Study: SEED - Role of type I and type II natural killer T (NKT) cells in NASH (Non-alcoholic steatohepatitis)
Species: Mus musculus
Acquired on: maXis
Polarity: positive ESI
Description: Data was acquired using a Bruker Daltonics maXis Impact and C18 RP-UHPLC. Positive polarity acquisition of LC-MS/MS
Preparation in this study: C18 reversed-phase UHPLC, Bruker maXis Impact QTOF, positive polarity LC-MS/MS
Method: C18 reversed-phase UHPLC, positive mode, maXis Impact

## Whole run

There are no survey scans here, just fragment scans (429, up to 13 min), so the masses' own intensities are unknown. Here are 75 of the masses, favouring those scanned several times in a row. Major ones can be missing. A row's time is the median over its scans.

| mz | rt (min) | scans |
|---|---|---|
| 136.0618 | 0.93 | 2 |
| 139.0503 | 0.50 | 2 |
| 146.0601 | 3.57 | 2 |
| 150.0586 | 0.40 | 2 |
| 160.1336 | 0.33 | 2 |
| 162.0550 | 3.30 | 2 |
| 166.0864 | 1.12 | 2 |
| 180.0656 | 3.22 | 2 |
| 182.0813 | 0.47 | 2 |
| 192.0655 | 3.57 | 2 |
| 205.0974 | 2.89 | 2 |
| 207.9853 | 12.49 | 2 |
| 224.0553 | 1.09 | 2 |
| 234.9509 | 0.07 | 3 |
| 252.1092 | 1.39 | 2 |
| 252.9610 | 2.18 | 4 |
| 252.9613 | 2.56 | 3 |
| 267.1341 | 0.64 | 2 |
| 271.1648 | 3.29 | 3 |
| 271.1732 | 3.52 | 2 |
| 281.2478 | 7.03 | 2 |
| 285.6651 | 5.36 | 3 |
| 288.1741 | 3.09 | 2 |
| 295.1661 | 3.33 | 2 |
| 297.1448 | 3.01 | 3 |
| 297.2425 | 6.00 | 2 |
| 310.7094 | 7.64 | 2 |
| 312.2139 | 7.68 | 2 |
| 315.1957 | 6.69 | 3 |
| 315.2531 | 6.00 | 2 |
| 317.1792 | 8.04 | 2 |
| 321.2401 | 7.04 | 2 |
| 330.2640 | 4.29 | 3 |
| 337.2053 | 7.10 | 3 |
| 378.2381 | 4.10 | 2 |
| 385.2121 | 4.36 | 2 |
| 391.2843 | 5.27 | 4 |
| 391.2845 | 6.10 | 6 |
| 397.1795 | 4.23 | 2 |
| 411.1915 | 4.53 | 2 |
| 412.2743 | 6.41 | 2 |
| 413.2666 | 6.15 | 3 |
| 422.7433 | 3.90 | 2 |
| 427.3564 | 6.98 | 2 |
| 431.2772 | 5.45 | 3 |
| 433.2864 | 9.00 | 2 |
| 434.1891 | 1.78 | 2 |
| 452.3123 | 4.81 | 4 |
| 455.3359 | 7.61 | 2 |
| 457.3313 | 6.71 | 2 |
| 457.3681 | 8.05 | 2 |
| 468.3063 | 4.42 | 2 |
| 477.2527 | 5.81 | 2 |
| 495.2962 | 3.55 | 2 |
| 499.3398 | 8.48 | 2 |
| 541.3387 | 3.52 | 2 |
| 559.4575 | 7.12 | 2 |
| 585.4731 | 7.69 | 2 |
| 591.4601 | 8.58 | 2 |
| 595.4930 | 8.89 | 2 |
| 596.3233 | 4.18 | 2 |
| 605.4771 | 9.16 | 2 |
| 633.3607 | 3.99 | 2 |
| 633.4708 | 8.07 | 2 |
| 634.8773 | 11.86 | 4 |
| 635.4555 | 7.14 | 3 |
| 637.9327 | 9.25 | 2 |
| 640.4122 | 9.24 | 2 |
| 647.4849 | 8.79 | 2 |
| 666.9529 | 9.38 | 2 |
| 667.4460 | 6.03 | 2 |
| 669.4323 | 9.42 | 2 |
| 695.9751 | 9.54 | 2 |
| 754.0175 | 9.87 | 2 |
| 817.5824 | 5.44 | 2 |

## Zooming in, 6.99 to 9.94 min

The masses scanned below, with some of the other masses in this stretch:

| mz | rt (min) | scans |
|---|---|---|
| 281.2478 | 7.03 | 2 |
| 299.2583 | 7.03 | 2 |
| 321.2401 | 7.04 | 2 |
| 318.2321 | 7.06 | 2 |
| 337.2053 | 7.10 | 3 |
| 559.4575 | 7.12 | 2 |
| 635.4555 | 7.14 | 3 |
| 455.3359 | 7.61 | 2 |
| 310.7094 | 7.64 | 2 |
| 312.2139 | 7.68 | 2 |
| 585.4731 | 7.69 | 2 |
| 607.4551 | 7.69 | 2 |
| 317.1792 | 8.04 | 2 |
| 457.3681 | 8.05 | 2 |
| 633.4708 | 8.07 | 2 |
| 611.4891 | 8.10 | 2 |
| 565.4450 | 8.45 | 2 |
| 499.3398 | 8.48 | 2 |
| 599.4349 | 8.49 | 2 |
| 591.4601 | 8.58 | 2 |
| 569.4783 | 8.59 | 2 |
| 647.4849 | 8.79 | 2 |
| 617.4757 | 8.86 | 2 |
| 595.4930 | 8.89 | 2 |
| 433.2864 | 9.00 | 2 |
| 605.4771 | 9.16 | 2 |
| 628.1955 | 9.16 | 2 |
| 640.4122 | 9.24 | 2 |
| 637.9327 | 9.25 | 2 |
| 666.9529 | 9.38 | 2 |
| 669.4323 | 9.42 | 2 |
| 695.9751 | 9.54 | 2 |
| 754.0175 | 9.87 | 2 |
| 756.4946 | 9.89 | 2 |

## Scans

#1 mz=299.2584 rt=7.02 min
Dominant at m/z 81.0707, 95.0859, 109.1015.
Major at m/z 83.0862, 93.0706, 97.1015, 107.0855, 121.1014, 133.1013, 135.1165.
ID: Tentatively the lipid FA 18:1;O (C18H34O3, [M+H]+). Estimated probability 0.51.
Peak formulas, by exact mass: 81.0707: C6H9+ | 83.0862: C6H11+ | 93.0706: C7H9+ | 95.0859: C7H11+ | 97.1015: C7H13+ | 107.0855: C8H11+ | 109.1015: C8H13+ (loss of C10H22O3) | 121.1014: C9H13+ | 133.1013: C10H13+ | 135.1165: C10H15+

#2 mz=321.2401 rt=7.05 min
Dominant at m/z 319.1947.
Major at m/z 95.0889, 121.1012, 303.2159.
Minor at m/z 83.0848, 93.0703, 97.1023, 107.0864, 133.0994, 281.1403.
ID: Comes out with scan 1, and together they fit one molecule, C18H34O3, as [M+H]+ there and [M+Na]+ here. The ion is then C18H34NaO3+.

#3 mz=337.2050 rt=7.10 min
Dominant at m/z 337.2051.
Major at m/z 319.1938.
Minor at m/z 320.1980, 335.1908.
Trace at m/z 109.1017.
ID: Neutral losses: H2O to 319.1938. Fragments with one fitting formula: 109.1017 C8H13+. Formula candidates: C16H33O5S+, score 0.12.

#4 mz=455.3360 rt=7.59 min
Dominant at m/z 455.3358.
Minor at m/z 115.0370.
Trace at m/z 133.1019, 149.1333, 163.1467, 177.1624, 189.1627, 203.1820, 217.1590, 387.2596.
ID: Likely formula C24H48O6 ([M+Na]+, ion C24H48NaO6+). This scan alone may not settle the call. Estimated probability 0.90.
Peak formulas, by exact mass: 115.0370: C3H8NaO3+ | 133.1019: C10H13+ | 149.1333: C11H17+ | 217.1590: C15H21O+ | 455.3358: C24H48NaO6+ (precursor)

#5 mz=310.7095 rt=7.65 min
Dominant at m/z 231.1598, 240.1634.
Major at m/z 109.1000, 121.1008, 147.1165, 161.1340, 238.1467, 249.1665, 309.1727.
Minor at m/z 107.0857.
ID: Fragments with one fitting formula: 107.0857 C8H11+.

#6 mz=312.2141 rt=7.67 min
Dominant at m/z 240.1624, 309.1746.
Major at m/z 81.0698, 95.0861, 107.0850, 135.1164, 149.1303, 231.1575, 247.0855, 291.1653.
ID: Fragments with one fitting formula: 107.0850 C8H11+, 95.0861 C7H11+, 81.0698 C6H9+.

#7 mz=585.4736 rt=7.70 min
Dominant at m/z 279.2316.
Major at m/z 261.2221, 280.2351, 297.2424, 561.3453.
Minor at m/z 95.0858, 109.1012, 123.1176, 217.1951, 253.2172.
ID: Ion formula probably C34H65O7+.
Peak formulas, by exact mass: 95.0858: C7H11+ | 109.1012: C8H13+ | 123.1176: C9H15+ | 217.1951: C16H25+ | 253.2172: C16H29O2+ | 261.2221: C18H29O+ | 279.2316: C18H31O2+ | 297.2424: C18H33O3+

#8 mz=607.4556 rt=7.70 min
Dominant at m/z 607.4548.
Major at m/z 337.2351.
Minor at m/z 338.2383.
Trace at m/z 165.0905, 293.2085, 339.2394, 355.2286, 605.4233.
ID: Ion formula probably C34H64NaO7+.
Peak formulas, by exact mass: 165.0905: C10H13O2+ | 293.2085: C16H30NaO3+ | 337.2351: C18H34NaO4+ | 607.4548: C34H64NaO7+ (precursor)

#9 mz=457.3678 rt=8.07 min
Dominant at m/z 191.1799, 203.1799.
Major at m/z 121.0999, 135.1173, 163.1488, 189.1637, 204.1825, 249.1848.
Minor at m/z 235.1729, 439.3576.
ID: Tentatively Oleanolic acid, CC1(C)CCC2(C(=O)O)CCC3(C)C(=CCC4C5(C)CCC(O)C(C)(C)C5CCC43C)C2C1 or a related isomer (C30H48O3, [M+H]+). Estimated probability 0.69. Class: Prenol lipids.
Peak formulas, by exact mass: 135.1173: C10H15+ | 163.1488: C12H19+ | 189.1637: C14H21+ | 191.1799: C14H23+ | 203.1799: C15H23+ | 249.1848: C16H25O2+ | 439.3576: C30H47O2+ (loss of H2O)
Structure candidates for C30H48O3 [M+H]+, most likely first: Oleanolic acid, CC1(C)CCC2(C(=O)O)CCC3(C)C(=CCC4C5(C)CCC(O)C(C)(C)C5CCC43C)C2C1, p=0.21 | Ursolic acid, CC1CCC2(C(=O)O)CCC3(C)C(=CCC4C5(C)CCC(O)C(C)(C)C5CCC43C)C2C1C, p=0.12 | Katonic acid, CC1(C(=O)O)CCC2(C)CCC3(C)C(=CCC4C5(C)CCC(O)C(C)(C)C5CCC43C)C2C1, p=0.07 | Ursolic acid (Malol), CC1CC(C(=O)O)C2CCC3(C)C(=CCC4C5(C)CCC(O)C(C)(C)C5CCC43C)C2C1C, p=0.05 | Oleanolic Acid (Caryophyllin), CC1(C)CC(C(=O)O)C2CCC3(C)C(=CCC4C5(C)CCC(O)C(C)(C)C5CCC43C)C2C1, p=0.05 | something else, p=0.50

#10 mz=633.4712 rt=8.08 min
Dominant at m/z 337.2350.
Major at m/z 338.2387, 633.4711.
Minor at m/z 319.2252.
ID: Likely formula C36H66O7 ([M+Na]+, ion C36H66NaO7+). Estimated probability 0.71.
Peak formulas, by exact mass: 319.2252: C18H32NaO3+ | 337.2350: C18H34NaO4+ | 633.4711: C36H66NaO7+ (precursor)
Structure candidates for C36H66O7 [M+Na]+, most likely first: CCCCCC=CCC(O)C(O)CCCCCCCC(=O)OC(CCCCCCCC(=O)O)C(O)CC=CCCCCC (in silico), p=0.06 | CCCCCC=CCC(O)C(O)CCCCCCCC(=O)OC(CC=CCCCCC)C(O)CCCCCCCC(=O)O (in silico), p=0.03 | CCCCCCC(O)CC=CCCCCCCC(O)C(=O)OC(CCCCCCC=CCC(O)CCCCCC)C(=O)O (in silico), p=0.03 | something else, p=0.88

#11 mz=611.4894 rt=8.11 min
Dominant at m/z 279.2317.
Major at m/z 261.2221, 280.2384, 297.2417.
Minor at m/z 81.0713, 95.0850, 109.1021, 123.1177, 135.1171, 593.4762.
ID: Elutes with scan 10, and together they fit one molecule, C36H66O7, as [M+Na]+ there and [M+H]+ here. That would make the ion C36H67O7+.
Peak formulas, by exact mass: 95.0850: C7H11+ | 109.1021: C8H13+ | 123.1177: C9H15+ | 135.1171: C10H15+ | 261.2221: C18H29O+ | 279.2317: C18H31O2+ | 297.2417: C18H33O3+ | 593.4762: C36H65O6+ (loss of H2O)

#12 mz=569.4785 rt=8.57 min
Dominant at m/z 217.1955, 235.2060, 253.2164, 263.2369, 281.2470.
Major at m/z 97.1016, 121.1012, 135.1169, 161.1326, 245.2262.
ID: Formula candidates: C34H65O6+, score 0.87. Top candidate: [M+H]+ of C34H64O6. If C34H65O6+: peaks explained: 281.2470 C18H33O2+, 263.2369 C18H31O+, 253.2164 C16H29O2+, 245.2262 C18H29+, 235.2060 C16H27O+, 217.1955 C16H25+, 161.1326 C12H17+, 135.1169 C10H15+, 121.1012 C9H13+, 97.1016 C7H13+.

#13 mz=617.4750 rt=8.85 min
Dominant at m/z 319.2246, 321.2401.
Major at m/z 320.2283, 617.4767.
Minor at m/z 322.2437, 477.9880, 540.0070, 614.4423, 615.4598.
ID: Likely formula C36H66O6 ([M+Na]+, ion C36H66NaO6+). Estimated probability 0.77.
Peak formulas, by exact mass: 319.2246: C18H32NaO3+ | 321.2401: C18H34NaO3+ | 617.4767: C36H66NaO6+ (precursor)

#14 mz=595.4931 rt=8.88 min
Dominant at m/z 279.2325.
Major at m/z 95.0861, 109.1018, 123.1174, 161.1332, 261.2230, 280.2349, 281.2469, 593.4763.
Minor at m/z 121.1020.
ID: Appears at about the same time as scan 13, and together they fit one molecule, C36H66O6, as [M+Na]+ there and [M+H]+ here. The ion is then C36H67O6+.
Peak formulas, by exact mass: 95.0861: C7H11+ | 109.1018: C8H13+ | 121.1020: C9H13+ | 123.1174: C9H15+ | 161.1332: C12H17+ | 279.2325: C18H31O2+ | 281.2469: C18H33O2+
Structure candidates for C36H66O6 [M+H]+, most likely first: CCCCCCC(O)CC1OC1CCCCCCCC(=O)OC(CC=CCCCCCCCC(=O)O)CCCCCC, p=0.07 | something else, p=0.93

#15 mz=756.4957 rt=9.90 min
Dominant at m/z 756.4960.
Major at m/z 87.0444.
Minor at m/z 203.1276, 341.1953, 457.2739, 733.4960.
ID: Fragments with one fitting formula: 87.0444 C4H7O2+. Formula candidates: C44H71NO7P+, score 0.08.

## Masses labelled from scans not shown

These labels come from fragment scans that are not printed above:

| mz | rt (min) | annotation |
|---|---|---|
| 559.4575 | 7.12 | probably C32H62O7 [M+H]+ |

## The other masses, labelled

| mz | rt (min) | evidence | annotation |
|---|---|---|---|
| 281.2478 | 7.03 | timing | probably [M+H-H2O]+ of the molecule that gives 299.2583 (tentatively FA 18:1;O) |
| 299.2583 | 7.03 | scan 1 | tentatively FA 18:1;O, C18H34O3 [M+H]+ |
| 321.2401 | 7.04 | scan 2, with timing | probably [M+Na]+ of the molecule that gives 299.2583 (tentatively FA 18:1;O) |
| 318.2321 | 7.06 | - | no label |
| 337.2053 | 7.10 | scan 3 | no label |
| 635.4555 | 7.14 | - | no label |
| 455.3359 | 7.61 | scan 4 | probably C24H48O6 [M+Na]+ |
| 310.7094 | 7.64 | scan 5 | no label |
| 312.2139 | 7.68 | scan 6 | no label |
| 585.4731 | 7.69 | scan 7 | tentatively C34H65O7+ |
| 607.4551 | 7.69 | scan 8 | tentatively C34H64NaO7+ |
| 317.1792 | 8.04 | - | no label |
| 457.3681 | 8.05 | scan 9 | tentatively Oleanolic acid or an isomer, C30H48O3 [M+H]+ |
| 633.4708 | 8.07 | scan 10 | probably C36H66O7 [M+Na]+ |
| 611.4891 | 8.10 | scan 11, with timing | probably [M+H]+ of the molecule that gives 633.4708 (C36H66O7) |
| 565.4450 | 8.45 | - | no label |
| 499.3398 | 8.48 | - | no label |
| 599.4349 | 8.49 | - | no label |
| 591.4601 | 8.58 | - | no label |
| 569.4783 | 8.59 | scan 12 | no label |
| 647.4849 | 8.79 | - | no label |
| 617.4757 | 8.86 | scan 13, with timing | probably [M+Na]+ of the molecule that gives 595.4930 (C36H66O6) |
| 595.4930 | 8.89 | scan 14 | probably C36H66O6 [M+H]+ |
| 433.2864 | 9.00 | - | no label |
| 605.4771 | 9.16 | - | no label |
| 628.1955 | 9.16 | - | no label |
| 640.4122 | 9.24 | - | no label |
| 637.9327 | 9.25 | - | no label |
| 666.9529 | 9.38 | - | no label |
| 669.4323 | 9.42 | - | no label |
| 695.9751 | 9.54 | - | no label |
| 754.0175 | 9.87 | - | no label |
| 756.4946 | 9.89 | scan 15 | no label |

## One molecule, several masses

- At 7.03 min, 3 masses probably come from one molecule, tentatively FA 18:1;O (C18H34O3): 299.2583 [M+H]+, 321.2401 [M+Na]+ and 281.2478 [M+H-H2O]+.
- At 8.07 min, 2 masses probably come from one molecule, C36H66O7: 633.4708 [M+Na]+ and 611.4891 [M+H]+.
- At 8.89 min, 2 masses probably come from one molecule, C36H66O6: 595.4930 [M+H]+ and 617.4757 [M+Na]+.